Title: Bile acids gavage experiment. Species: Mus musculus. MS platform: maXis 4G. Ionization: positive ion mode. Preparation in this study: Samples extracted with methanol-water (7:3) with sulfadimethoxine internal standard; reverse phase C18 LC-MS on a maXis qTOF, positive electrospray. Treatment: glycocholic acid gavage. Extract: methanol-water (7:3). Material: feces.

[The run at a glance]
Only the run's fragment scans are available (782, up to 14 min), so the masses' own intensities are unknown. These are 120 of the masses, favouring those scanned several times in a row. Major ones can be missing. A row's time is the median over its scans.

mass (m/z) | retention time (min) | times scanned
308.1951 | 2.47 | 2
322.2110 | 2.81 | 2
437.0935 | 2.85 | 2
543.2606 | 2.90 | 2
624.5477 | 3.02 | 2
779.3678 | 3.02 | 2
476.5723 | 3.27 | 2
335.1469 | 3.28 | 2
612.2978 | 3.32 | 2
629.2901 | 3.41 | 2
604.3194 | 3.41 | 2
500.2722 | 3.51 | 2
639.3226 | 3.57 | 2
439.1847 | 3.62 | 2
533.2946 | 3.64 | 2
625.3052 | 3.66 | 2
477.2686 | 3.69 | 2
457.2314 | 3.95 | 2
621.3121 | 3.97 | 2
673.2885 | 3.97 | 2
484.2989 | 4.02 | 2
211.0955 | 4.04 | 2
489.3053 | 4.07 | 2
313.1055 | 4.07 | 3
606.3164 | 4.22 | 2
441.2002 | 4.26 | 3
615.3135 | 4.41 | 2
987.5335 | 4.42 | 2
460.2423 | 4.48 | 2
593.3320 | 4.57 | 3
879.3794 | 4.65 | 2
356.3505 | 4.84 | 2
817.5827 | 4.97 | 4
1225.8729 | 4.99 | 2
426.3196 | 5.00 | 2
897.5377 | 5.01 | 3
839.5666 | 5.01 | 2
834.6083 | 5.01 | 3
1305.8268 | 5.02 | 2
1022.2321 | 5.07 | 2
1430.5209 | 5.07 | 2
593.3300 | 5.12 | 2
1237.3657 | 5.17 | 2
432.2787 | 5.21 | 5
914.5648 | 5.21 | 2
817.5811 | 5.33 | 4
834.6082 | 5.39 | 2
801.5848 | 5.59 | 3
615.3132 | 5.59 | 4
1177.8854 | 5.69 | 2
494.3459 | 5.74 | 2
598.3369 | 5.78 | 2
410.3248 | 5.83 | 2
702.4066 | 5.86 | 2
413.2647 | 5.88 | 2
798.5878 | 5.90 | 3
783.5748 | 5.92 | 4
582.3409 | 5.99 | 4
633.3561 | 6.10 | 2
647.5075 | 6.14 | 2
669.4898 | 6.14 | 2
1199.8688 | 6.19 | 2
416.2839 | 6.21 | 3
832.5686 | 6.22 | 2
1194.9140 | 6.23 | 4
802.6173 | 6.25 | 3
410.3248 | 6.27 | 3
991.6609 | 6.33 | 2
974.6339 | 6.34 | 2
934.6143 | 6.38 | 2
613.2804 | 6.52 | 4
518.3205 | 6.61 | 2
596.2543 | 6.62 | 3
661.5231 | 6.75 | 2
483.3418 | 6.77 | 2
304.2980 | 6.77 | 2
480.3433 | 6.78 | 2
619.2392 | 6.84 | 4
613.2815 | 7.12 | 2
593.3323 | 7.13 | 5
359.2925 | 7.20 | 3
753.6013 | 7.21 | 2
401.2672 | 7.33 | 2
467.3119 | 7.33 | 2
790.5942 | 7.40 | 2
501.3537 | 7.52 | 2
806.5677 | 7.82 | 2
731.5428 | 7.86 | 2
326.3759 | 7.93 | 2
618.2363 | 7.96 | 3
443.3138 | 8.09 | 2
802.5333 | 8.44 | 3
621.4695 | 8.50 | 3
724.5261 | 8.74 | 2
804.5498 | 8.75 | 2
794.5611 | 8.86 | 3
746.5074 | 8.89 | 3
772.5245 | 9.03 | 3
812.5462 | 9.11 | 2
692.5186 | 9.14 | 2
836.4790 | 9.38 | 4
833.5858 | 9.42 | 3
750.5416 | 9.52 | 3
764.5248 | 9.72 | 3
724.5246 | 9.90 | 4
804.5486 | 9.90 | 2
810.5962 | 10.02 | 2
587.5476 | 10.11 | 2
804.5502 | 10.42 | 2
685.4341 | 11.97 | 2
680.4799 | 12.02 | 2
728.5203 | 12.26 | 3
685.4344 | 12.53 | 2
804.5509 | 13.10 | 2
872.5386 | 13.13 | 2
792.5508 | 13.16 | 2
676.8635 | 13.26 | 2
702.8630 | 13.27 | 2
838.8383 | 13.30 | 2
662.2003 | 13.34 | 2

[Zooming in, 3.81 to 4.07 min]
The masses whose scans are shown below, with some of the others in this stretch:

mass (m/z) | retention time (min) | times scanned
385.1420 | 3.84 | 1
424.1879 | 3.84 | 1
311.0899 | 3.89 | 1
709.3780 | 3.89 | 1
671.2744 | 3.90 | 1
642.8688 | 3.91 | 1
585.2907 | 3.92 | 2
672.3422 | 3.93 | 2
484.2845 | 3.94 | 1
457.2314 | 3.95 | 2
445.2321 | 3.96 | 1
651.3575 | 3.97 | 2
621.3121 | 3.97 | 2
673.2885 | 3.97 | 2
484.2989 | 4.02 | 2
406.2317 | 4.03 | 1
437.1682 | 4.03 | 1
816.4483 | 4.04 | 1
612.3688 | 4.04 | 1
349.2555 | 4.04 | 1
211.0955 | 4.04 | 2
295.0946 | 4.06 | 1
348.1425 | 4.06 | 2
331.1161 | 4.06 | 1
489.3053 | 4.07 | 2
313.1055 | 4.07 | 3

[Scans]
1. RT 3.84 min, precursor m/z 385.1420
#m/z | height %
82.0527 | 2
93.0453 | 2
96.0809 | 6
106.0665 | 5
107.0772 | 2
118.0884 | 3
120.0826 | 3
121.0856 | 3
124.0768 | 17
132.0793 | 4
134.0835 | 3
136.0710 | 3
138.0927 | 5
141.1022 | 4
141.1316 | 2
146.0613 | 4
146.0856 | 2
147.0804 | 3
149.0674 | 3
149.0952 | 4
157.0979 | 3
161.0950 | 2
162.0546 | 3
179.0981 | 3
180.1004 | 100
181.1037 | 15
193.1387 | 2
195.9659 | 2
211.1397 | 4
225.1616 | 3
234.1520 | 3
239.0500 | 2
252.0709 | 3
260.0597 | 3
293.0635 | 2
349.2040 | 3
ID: By mass alone: 124.0768 C7H10NO+, 96.0809 C6H10N+. No confident formula. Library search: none.

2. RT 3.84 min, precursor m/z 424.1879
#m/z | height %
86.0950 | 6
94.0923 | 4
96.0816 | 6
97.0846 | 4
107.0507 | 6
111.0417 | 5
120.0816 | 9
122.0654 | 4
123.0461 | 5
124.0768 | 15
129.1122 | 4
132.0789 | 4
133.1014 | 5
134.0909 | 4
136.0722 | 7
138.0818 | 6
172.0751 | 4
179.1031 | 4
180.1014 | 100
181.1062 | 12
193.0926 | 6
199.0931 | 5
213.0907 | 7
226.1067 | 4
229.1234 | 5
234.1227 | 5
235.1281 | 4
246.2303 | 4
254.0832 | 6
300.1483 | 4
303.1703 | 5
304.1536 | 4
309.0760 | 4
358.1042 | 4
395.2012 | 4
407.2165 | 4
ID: By mass alone: 133.1014 C10H13+, 124.0768 C7H10NO+, 120.0816 C8H10N+, 96.0816 C6H10N+. Tentative formulas, best first: C20H30N3O5S+ 0.12. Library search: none.

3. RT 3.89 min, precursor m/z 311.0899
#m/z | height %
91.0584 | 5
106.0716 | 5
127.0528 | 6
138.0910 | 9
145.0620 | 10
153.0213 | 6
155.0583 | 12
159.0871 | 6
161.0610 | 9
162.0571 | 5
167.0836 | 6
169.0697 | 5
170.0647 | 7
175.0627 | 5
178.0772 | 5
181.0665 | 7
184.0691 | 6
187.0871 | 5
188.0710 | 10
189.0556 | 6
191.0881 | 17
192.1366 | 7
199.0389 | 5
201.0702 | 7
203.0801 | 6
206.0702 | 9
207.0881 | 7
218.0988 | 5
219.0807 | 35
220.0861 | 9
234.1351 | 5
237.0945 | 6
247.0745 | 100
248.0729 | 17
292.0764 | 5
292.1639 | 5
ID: The ion is C18H15O5+. A better scan would help confirm this. Confidence 0.93.
Annotated peaks:
161.0610: C10H9O2+
181.0665: C13H9O+
189.0556: C11H9O3+
199.0389: C12H7O3+
201.0702: C16H9+
219.0807: C16H11O+
247.0745: C17H11O2+

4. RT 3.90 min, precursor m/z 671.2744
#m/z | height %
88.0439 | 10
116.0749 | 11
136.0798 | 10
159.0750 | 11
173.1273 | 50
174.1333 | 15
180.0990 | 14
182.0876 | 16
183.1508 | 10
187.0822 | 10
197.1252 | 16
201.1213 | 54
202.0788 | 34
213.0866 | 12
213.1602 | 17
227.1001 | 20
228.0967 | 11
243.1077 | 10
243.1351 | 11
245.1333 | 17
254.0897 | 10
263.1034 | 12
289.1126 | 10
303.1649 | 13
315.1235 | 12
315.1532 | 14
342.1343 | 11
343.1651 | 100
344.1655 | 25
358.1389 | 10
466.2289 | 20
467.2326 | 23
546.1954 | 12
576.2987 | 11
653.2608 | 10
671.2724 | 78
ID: No confident formula. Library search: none.

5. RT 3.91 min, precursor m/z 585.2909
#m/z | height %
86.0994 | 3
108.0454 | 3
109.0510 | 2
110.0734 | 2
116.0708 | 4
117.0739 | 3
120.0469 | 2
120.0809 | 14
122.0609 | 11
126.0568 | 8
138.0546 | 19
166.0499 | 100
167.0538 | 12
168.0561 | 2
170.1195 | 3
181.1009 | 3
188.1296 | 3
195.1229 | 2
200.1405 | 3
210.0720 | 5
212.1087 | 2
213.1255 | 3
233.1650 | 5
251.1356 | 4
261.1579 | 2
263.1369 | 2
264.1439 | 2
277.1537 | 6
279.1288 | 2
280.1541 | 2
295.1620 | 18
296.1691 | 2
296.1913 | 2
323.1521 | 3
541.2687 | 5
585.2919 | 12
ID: By mass alone: 122.0609 C7H8NO+, 120.0809 C8H10N+. No confident formula. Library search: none.

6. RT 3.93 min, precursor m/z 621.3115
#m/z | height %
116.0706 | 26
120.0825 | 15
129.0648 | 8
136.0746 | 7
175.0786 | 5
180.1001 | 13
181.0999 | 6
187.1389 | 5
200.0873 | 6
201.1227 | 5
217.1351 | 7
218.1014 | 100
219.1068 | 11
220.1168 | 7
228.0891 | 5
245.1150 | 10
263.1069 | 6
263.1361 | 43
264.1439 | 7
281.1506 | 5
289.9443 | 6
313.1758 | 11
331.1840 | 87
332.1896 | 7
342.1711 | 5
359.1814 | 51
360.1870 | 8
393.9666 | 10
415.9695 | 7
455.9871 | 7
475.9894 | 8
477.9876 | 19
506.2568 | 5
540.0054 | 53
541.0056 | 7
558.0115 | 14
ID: Ion C30H45N4O10+, likely [M+H]+ of C30H44N4O10; structure open. Confidence 0.90.
Annotated peaks:
116.0706: C5H10NO2+
200.0873: C4H14N3O6+
201.1227: C9H17N2O3+
217.1351: C13H17N2O+
245.1150: C10H17N2O5+
263.1069: C18H15O2+
263.1361: C9H19N4O5+
264.1439: C11H22NO6+
281.1506: C14H21N2O4+
313.1758: C15H25N2O5+
331.1840: C10H27N4O8+
342.1711: C20H24NO4+
359.1814: C16H27N2O7+

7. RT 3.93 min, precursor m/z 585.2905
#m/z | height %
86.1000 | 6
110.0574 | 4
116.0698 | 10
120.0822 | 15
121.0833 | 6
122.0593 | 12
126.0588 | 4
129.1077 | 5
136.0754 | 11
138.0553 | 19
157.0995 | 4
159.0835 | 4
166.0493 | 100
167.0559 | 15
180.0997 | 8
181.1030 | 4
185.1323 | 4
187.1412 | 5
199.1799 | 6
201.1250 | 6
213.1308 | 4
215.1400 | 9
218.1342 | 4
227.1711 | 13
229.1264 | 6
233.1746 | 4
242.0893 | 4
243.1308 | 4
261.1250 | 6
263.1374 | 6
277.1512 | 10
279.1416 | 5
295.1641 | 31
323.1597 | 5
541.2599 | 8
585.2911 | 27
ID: By mass alone: 120.0822 C8H10N+, 116.0698 C5H10NO2+. No confident formula. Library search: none.

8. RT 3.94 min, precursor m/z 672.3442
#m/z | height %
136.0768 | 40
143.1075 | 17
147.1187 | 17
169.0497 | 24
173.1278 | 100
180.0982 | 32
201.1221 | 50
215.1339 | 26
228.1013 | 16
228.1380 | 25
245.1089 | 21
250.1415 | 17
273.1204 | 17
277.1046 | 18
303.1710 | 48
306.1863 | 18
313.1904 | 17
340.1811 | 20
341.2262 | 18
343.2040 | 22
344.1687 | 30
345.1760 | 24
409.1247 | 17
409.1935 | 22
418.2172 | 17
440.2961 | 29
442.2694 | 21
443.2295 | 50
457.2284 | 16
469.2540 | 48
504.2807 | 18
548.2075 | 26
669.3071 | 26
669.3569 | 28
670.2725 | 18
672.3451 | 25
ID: By mass alone: 143.1075 C8H15O2+, 136.0768 C8H10NO+. Often a marker: 136.0768 (tyrosine immonium); isomers are possible. No confident formula. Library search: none.

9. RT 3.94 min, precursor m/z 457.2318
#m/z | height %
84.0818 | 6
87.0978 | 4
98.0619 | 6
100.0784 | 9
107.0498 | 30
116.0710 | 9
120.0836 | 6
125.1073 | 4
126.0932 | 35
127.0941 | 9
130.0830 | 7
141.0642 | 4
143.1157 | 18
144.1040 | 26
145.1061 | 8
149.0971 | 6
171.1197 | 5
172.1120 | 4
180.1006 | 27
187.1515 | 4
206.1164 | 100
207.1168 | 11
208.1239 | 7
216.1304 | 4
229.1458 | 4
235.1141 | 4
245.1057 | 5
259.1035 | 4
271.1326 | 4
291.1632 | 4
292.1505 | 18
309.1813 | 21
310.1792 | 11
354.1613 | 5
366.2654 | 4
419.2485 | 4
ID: Ion formula probably C25H33N2O6+. Confidence 0.50.
Candidates for C25H32N2O6 [M+H]+, with the chance of each:
0.12 O=C(O)CCCN(CCCNC(=O)CCc1ccc(O)cc1)C(=O)CCc1ccc(O)cc1 (in silico)
0.88 none of these
Annotated peaks:
84.0818: C5H10N+
107.0498: C7H7O+
116.0710: C5H10NO2+
125.1073: C7H13N2+
149.0971: C10H13O+
206.1164: C12H16NO2+
309.1813: C16H25N2O4+
310.1792: C20H24NO2+

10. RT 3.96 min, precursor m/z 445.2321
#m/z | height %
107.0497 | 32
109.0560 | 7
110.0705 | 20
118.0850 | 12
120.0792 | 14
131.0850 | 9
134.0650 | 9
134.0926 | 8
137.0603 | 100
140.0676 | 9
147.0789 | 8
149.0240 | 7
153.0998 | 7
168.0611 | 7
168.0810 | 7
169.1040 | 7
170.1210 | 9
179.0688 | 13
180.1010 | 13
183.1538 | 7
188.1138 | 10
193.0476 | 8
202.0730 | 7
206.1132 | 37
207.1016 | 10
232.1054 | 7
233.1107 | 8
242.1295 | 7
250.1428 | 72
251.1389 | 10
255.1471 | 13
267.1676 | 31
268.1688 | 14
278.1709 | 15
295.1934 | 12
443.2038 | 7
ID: [M+H]+ of C24H32N2O6; best candidate, uncertain: JBIR-94, COc1cc(CCC(=O)NCCCCNC(=O)CCc2ccc(O)c(OC)c2)ccc1O. A better scan would help confirm this. Confidence 0.60.
Candidates for C24H32N2O6 [M+H]+, with the chance of each:
0.60 JBIR-94, COc1cc(CCC(=O)NCCCCNC(=O)CCc2ccc(O)c(OC)c2)ccc1O
0.40 none of these
Annotated peaks:
107.0497: C7H7O+
131.0850: C10H11+
137.0603: C8H9O2+
149.0240: C8H5O3+
168.0810: C12H10N+
180.1010: C10H14NO2+
207.1016: C12H15O3+
250.1428: C14H20NO3+
251.1389: C13H19N2O3+
255.1471: C13H21NO4+•
295.1934: C20H25NO+•

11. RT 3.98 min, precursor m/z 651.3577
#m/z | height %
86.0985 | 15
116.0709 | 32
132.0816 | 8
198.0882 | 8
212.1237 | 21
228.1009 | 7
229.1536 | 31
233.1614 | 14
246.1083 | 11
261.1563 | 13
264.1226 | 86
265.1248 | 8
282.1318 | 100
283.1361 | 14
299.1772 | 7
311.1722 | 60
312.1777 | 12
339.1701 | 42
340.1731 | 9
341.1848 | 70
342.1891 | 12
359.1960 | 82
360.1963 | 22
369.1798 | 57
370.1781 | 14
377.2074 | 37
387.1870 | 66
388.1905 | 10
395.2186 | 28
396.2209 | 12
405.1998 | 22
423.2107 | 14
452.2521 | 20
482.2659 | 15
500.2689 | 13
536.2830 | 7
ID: Ion C32H51N4O10+, likely [M+H]+ of C32H50N4O10; structure open. Confidence 0.84.
Annotated peaks:
116.0709: C5H10NO2+
132.0816: C9H10N+
198.0882: C8H12N3O3+
212.1237: C6H18N3O5+
229.1536: C11H21N2O3+
233.1614: C9H21N4O3+
246.1083: C9H16N3O5+
261.1563: C10H21N4O4+
264.1226: C14H18NO4+
299.1772: C18H23N2O2+
339.1701: C20H23N2O3+
359.1960: C20H27N2O4+
360.1963: C12H30N3O9+
370.1781: C20H24N3O4+
377.2074: C20H29N2O5+
387.1870: C16H27N4O7+
395.2186: C20H31N2O6+
536.2830: C28H42NO9+

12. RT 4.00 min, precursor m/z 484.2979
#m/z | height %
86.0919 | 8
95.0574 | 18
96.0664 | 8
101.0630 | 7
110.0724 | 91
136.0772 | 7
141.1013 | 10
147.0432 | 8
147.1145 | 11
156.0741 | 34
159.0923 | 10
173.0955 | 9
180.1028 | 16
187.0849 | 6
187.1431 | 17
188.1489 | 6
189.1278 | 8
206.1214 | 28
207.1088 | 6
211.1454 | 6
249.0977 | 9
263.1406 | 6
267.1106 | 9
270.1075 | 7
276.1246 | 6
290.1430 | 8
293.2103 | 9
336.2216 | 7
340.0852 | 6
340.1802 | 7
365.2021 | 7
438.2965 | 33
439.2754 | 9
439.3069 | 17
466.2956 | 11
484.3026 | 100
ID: Neutral losses: CH2O2 to 438.2965. No confident formula. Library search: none.

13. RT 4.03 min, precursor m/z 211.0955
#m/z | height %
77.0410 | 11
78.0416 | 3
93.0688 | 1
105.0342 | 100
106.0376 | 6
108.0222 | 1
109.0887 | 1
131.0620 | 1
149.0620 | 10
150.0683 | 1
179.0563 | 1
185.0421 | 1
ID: Likely 2-(2-Hydroxyethoxy)ethyl benzoate, O=C(OCCOCCO)c1ccccc1 (C11H14O4, [M+H]+). A better scan would help confirm this. Confidence 0.71.
Candidates for C11H14O4 [M+H]+, with the chance of each:
0.71 2-(2-Hydroxyethoxy)ethyl benzoate, O=C(OCCOCCO)c1ccccc1
0.29 none of these
Annotated peaks:
105.0342: C7H5O+ benzoyl

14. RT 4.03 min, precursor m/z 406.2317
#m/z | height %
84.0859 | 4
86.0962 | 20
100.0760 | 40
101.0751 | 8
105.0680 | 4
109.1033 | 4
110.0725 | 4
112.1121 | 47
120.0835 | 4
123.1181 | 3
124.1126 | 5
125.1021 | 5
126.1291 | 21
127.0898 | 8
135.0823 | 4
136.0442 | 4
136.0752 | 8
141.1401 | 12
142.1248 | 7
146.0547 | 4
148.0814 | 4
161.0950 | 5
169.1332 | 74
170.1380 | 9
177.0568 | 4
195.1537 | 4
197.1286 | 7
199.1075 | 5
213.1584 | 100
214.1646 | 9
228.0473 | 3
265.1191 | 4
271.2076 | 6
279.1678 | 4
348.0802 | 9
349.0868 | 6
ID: Ion formula probably C21H32N3O5+. Confidence 0.71.
Annotated peaks:
86.0962: C5H12N+
100.0760: C5H10NO+
112.1121: C7H14N+
124.1126: C8H14N+
126.1291: C8H16N+
136.0752: C8H10NO+
141.1401: C8H17N2+
169.1332: C9H17N2O+
197.1286: C10H17N2O2+
199.1075: C9H15N2O3+
265.1191: C13H17N2O4+
271.2076: C19H27O+

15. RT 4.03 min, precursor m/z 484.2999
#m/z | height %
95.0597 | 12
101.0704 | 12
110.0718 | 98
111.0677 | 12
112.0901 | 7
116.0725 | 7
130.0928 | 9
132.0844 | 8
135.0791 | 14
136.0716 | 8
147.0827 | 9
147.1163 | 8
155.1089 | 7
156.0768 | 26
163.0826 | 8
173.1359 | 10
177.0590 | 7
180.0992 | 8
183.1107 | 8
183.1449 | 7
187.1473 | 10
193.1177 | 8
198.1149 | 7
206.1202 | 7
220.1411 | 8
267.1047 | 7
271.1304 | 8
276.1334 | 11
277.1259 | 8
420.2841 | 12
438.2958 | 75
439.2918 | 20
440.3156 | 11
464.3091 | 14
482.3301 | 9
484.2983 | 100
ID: Neutral losses: CO2 to 440.3156, CH2O2 to 438.2958. By mass alone: 101.0704 C4H9N2O+. Tentative formulas, best first: C24H42N3O7+ 0.19. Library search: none.

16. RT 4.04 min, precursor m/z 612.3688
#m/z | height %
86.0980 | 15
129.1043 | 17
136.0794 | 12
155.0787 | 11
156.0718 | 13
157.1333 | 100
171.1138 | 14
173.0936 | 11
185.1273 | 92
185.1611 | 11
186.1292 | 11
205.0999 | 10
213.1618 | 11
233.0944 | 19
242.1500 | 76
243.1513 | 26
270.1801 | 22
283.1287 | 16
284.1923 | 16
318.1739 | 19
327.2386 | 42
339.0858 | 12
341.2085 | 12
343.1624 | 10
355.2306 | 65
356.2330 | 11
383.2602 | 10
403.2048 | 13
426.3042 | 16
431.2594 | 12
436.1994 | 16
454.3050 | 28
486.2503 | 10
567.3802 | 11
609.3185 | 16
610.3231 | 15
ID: Ion C28H50N7O8+, likely [M+H]+ of C28H49N7O8; structure open. A better scan would help confirm this. Confidence 0.78.
Annotated peaks:
157.1333: C8H17N2O+
171.1138: C8H15N2O2+
173.0936: C7H13N2O3+
205.0999: C16H13+
233.0944: C15H11N3+•
242.1500: C11H20N3O3+
284.1923: C9H26N5O5+
327.2386: C16H31N4O3+
341.2085: C17H29N2O5+
343.1624: C14H23N4O6+
403.2048: C16H29N5O7+•
431.2594: C18H35N6O6+
436.1994: C22H30NO8+

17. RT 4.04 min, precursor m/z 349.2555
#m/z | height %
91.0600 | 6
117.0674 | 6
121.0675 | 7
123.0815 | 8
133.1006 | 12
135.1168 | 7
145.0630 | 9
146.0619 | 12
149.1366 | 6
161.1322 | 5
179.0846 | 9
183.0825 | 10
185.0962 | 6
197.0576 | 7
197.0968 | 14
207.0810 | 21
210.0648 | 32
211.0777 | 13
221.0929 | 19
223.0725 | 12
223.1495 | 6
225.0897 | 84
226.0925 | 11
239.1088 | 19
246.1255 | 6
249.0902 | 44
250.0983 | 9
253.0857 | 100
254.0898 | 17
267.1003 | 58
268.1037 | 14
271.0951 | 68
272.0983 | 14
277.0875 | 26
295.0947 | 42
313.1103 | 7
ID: By mass alone: 135.1168 C10H15+, 123.0815 C8H11O+. No confident formula. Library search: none.

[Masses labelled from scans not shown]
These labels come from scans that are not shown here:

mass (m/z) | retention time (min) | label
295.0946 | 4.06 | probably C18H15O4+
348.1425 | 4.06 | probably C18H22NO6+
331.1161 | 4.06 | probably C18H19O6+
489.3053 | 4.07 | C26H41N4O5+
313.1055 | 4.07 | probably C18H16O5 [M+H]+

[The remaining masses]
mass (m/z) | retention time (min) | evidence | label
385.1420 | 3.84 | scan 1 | unknown
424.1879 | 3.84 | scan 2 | unknown
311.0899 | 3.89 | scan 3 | probably C18H15O5+
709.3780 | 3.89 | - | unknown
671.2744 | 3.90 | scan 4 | unknown
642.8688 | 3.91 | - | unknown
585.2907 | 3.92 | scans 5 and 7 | unknown
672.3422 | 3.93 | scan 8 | unknown
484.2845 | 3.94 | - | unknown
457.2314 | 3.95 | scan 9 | tentatively C25H33N2O6+
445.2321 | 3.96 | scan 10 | tentatively JBIR-94, C24H32N2O6 [M+H]+
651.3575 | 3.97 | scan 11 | probably C32H50N4O10 [M+H]+
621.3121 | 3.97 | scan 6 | probably C30H44N4O10 [M+H]+
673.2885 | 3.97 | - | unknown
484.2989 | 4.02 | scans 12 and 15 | unknown
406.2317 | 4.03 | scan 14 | tentatively C21H32N3O5+
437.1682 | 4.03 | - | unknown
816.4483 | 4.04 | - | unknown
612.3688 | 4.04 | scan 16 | probably C28H49N7O8 [M+H]+
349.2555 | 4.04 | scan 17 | unknown
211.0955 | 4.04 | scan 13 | likely 2-(2-Hydroxyethoxy)ethyl benzoate, C11H14O4 [M+H]+, usually a lab contaminant